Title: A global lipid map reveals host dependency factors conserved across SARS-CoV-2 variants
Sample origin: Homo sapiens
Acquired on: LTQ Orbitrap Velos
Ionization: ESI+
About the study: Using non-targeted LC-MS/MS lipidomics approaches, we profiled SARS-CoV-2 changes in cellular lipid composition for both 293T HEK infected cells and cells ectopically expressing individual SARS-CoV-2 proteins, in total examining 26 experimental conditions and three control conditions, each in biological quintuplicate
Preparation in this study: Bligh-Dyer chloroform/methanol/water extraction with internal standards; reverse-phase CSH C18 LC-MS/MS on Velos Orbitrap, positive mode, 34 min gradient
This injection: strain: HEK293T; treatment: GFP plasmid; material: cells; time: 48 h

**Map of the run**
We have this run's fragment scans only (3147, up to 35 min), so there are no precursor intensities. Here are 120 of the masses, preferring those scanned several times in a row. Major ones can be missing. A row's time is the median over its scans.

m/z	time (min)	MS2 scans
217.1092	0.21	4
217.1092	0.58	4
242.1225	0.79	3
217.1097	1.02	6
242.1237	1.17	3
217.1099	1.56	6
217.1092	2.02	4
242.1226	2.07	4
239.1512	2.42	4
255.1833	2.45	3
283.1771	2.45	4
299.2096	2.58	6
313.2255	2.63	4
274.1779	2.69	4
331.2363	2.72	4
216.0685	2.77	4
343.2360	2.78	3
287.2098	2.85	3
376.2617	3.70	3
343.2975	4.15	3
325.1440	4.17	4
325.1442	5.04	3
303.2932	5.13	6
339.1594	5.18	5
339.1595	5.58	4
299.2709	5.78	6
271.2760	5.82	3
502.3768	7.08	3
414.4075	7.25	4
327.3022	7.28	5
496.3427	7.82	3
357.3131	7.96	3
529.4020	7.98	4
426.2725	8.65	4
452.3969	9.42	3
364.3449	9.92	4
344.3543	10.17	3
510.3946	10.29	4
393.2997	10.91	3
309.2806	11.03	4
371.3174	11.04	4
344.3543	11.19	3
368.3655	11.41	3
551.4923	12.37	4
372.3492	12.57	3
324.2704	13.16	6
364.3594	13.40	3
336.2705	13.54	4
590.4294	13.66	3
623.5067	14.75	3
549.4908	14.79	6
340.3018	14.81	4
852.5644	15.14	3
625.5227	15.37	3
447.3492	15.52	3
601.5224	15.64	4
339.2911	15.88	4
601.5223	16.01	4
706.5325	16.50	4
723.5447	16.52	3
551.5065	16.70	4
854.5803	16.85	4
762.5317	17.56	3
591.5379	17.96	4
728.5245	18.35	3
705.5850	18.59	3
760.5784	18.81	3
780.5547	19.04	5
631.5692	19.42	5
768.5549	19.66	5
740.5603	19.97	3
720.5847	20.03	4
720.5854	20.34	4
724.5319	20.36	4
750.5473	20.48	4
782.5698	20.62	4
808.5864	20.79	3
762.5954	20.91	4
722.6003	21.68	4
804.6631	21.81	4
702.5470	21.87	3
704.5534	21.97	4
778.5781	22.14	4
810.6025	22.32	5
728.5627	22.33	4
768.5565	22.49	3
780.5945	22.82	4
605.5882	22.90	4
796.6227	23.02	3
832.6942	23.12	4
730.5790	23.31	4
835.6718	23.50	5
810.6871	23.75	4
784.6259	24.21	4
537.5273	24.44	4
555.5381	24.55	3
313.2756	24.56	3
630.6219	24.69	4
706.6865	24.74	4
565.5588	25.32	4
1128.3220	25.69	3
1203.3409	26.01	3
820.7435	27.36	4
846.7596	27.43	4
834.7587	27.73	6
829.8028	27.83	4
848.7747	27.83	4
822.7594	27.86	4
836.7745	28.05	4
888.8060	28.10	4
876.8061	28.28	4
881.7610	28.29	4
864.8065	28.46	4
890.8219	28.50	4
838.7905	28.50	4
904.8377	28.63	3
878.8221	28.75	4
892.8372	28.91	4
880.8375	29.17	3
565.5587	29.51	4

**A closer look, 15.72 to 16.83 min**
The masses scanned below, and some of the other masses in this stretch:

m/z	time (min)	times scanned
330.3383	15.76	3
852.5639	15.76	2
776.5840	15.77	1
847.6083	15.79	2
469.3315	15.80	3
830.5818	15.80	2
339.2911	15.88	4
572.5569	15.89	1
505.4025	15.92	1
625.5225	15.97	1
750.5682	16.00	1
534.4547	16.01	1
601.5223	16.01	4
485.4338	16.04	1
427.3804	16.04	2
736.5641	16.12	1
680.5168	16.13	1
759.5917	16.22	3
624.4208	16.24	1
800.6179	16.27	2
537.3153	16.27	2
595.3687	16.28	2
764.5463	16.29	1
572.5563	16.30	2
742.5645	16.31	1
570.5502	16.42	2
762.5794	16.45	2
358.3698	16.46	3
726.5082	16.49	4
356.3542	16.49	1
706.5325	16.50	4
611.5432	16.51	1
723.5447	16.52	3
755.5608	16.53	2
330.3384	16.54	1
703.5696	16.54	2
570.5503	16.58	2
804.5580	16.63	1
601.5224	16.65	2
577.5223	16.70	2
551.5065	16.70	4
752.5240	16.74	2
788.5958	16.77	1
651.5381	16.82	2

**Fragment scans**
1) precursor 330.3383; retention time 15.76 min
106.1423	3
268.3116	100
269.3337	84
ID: The ion is C20H44NO2+. A better scan would help confirm this.

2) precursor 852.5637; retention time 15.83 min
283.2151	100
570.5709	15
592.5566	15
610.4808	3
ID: Tentative composition C43H83NO13P+. A better scan would help confirm this.

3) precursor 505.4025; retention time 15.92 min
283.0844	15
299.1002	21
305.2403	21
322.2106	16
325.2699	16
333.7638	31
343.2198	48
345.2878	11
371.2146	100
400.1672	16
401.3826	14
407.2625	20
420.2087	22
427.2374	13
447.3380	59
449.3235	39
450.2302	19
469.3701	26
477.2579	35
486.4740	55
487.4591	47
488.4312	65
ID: Tentative composition C30H53N2O4+. A better scan would help confirm this. Some main peaks are unassigned, so the spectrum may be mixed.

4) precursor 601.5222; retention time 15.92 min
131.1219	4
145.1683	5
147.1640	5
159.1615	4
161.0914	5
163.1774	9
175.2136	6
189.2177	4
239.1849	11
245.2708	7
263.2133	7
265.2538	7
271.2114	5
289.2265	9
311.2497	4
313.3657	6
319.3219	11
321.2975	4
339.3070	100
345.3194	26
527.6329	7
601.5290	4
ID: Tentative composition C39H69O4+. A better scan would help confirm this.
Assigned peaks: 601.5290: precursor; 339.3070: C25H39+; 265.2538: C18H33O+

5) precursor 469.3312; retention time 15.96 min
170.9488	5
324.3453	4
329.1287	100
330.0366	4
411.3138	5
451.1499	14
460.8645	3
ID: Tentative composition C28H46NaO4+. This ion alone may not settle the call. Some main peaks are unassigned, so the spectrum may be mixed.

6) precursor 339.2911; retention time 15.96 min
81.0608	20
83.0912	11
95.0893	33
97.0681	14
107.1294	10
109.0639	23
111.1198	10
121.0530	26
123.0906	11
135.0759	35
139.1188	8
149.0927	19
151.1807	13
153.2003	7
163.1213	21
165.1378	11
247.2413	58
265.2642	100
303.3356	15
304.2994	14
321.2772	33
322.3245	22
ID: The ion is C21H39O3+. A better scan would help confirm this. Some main peaks are unassigned, so the spectrum may be mixed.

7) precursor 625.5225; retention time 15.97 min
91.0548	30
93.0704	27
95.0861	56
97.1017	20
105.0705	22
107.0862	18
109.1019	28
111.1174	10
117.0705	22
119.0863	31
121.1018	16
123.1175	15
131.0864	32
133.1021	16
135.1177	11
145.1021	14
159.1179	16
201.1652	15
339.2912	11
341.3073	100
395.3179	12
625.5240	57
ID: Tentative composition C41H69O4+.
Assigned peaks: 625.5240: precursor; 395.3179: C24H43O4+; 341.3073: C21H41O3+; 339.2912: C21H39O3+; 201.1652: C15H21+; 159.1179: C12H15+; 145.1021: C11H13+; 135.1177: C10H15+; 133.1021: C10H13+; 131.0864: C10H11+; 123.1175: C9H15+; 121.1018: C9H13+; 119.0863: C9H11+; 117.0705: C9H9+; 111.1174: C8H15+; 109.1019: C8H13+; 107.0862: C8H11+; 105.0705: C8H9+; 97.1017: C7H13+; 95.0861: C7H11+; 93.0704: C7H9+; 91.0548: C7H7+

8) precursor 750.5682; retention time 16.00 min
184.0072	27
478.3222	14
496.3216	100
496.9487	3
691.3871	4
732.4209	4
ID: Tentative composition C40H81NO9P+. A better scan would help confirm this. Some main peaks are unassigned, so the spectrum may be mixed.

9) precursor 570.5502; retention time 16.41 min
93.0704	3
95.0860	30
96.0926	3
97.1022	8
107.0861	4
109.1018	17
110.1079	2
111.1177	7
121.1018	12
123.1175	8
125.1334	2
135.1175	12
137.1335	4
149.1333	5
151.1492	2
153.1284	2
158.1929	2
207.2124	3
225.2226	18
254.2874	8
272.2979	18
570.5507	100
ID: Tentative composition C35H72NO4+. A better scan would help confirm this.
Assigned peaks: 570.5507: precursor; 225.2226: C15H29O+; 207.2124: C15H27+; 153.1284: C10H17O+; 151.1492: C11H19+; 149.1333: C11H17+; 137.1335: C10H17+; 135.1175: C10H15+; 125.1334: C9H17+; 123.1175: C9H15+; 121.1018: C9H13+; 111.1177: C8H15+; 109.1018: C8H13+; 107.0861: C8H11+; 97.1022: C7H13+; 95.0860: C7H11+; 93.0704: C7H9+

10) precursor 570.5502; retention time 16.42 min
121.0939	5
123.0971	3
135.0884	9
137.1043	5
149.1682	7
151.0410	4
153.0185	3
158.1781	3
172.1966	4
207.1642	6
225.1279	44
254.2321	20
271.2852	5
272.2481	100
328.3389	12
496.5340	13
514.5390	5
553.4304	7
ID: Tentative composition C35H72NO4+. A better scan would help confirm this.

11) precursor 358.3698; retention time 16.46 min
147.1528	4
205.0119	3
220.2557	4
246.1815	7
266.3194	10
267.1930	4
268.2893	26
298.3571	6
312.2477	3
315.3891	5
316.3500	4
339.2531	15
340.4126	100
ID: Tentative composition C22H48NO2+.

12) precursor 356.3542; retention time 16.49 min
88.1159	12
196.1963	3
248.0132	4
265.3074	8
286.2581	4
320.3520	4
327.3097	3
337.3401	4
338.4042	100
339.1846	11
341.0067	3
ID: The ion is C22H46NO2+. Some main peaks are unassigned, so the spectrum may be mixed.

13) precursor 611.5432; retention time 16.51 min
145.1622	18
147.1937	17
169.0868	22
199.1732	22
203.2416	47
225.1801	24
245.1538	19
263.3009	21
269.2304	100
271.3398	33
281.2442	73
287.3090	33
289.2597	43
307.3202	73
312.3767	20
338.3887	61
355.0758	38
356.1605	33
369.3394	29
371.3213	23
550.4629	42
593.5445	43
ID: Tentative composition C41H71O3+. Some main peaks are unassigned, so the spectrum may be mixed.

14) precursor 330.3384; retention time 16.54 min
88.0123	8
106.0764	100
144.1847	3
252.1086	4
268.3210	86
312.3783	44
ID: Tentative composition C20H44NO2+.

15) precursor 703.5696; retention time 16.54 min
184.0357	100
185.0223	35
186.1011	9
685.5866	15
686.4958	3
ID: Tentative composition C47H75O4+. A better scan would help confirm this. Some main peaks are unassigned, so the spectrum may be mixed.

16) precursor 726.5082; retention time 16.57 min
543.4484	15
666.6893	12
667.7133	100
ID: Tentative composition C38H74NNaO8P+. A better scan would help confirm this. Some main peaks are unassigned, so the spectrum may be mixed.

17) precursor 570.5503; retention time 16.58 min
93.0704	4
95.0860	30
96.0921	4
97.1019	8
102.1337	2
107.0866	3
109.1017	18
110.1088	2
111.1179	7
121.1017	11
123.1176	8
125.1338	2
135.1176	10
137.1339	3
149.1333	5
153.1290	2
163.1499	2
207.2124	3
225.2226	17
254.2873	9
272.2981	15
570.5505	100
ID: Tentative composition C35H72NO4+. A better scan would help confirm this.
Assigned peaks: 570.5505: precursor; 225.2226: C15H29O+; 207.2124: C15H27+; 163.1499: C12H19+; 153.1290: C10H17O+; 149.1333: C11H17+; 137.1339: C10H17+; 135.1176: C10H15+; 125.1338: C9H17+; 123.1176: C9H15+; 121.1017: C9H13+; 111.1179: C8H15+; 109.1017: C8H13+; 107.0866: C8H11+; 97.1019: C7H13+; 95.0860: C7H11+; 93.0704: C7H9+

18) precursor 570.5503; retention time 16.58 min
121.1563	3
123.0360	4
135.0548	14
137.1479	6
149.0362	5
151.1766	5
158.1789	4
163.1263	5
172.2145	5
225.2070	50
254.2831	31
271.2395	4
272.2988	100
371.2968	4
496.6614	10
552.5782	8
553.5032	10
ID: Tentative composition C35H72NO4+. A better scan would help confirm this. Some main peaks are unassigned, so the spectrum may be mixed.

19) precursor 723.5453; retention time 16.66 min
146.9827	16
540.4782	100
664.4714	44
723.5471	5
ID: Tentatively the lipid SM 34:2;O2 (C39H77N2O6P, [M+Na]+).
Assigned peaks: 723.5471: precursor; 664.4714: C36H68NNaO6P+ (C3H9N lost); 540.4782: C34H63NNaO2+ (C5H14NO4P lost); 146.9827: C2H5NaO4P+

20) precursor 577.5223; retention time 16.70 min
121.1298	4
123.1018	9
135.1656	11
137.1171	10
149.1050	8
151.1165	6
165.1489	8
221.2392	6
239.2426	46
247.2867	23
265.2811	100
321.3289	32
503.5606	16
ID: The ion is C37H69O4+. A better scan would help confirm this. Some main peaks are unassigned, so the spectrum may be mixed.

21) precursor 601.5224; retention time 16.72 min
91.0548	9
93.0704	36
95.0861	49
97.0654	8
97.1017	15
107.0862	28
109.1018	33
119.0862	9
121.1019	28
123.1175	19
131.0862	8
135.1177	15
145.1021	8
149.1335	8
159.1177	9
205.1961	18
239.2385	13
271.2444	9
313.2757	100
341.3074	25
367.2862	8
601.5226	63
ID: Tentative composition C39H69O4+.
Assigned peaks: 601.5226: precursor; 367.2862: C22H39O4+; 341.3074: C21H41O3+; 313.2757: C19H37O3+; 271.2444: C20H31+; 239.2385: C16H31O+; 205.1961: C15H25+; 159.1177: C12H15+; 149.1335: C11H17+; 145.1021: C11H13+; 135.1177: C10H15+; 131.0862: C10H11+; 123.1175: C9H15+; 121.1019: C9H13+; 119.0862: C9H11+; 109.1018: C8H13+; 107.0862: C8H11+; 97.1017: C7H13+; 97.0654: C6H9O+; 95.0861: C7H11+; 93.0704: C7H9+; 91.0548: C7H7+

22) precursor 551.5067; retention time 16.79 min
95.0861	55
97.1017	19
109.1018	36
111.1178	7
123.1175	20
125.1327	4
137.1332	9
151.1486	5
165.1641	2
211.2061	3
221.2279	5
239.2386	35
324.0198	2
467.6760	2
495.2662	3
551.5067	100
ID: The ion is C35H67O4+.
Assigned peaks: 551.5067: precursor; 239.2386: C16H31O+; 221.2279: C16H29+; 211.2061: C14H27O+; 165.1641: C12H21+; 151.1486: C11H19+; 137.1332: C10H17+; 125.1327: C9H17+; 123.1175: C9H15+; 111.1178: C8H15+; 109.1018: C8H13+; 97.1017: C7H13+; 95.0861: C7H11+

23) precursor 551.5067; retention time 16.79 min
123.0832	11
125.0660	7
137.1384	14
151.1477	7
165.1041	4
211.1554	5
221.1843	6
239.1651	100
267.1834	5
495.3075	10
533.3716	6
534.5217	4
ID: Tentative composition C35H67O4+.
Assigned peaks: 239.1651: C14H23O3+

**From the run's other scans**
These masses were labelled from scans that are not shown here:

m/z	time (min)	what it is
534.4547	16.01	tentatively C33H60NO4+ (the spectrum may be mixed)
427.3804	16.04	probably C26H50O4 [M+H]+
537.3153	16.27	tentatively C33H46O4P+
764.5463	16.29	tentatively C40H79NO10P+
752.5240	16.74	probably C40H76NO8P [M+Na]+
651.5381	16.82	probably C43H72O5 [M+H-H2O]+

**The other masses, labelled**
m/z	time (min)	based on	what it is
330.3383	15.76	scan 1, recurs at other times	probably C20H44NO2+ (perhaps background, or a peak's tail)
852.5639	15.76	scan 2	tentatively C43H83NO13P+
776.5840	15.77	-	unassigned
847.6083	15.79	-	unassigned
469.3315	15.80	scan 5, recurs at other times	tentatively C28H46NaO4+ (the spectrum may be mixed) (perhaps background, or a peak's tail)
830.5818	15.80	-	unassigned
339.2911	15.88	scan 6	probably C21H39O3+ (the spectrum may be mixed)
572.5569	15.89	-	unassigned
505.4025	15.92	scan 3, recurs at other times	tentatively C30H53N2O4+ (the spectrum may be mixed) (perhaps background, or a peak's tail)
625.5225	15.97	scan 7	tentatively C41H69O4+
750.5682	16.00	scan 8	tentatively C40H81NO9P+ (the spectrum may be mixed)
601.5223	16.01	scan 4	tentatively C39H69O4+
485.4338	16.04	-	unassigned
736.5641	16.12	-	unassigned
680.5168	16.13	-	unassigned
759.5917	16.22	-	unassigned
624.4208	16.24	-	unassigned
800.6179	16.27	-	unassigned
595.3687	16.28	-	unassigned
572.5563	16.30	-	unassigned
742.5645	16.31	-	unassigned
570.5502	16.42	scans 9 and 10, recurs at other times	tentatively C35H72NO4+ (perhaps background, or a peak's tail)
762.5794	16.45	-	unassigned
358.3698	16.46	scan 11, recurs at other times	tentatively C22H48NO2+ (perhaps background, or a peak's tail)
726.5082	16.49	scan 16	tentatively C38H74NNaO8P+ (the spectrum may be mixed)
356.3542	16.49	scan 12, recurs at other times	probably C22H46NO2+ (the spectrum may be mixed) (perhaps background, or a peak's tail)
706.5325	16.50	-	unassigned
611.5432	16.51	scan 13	tentatively C41H71O3+ (the spectrum may be mixed)
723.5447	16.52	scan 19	tentatively SM 34:2;O2, C39H77N2O6P [M+Na]+
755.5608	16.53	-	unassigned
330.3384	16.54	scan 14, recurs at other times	tentatively C20H44NO2+ (perhaps background, or a peak's tail)
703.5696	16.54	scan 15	tentatively C47H75O4+ (the spectrum may be mixed)
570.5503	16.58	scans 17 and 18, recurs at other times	tentatively C35H72NO4+ (perhaps background, or a peak's tail)
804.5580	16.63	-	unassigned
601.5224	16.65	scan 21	tentatively C39H69O4+
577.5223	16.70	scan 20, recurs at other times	probably C37H69O4+ (the spectrum may be mixed) (perhaps background, or a peak's tail)
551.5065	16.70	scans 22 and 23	C35H67O4+
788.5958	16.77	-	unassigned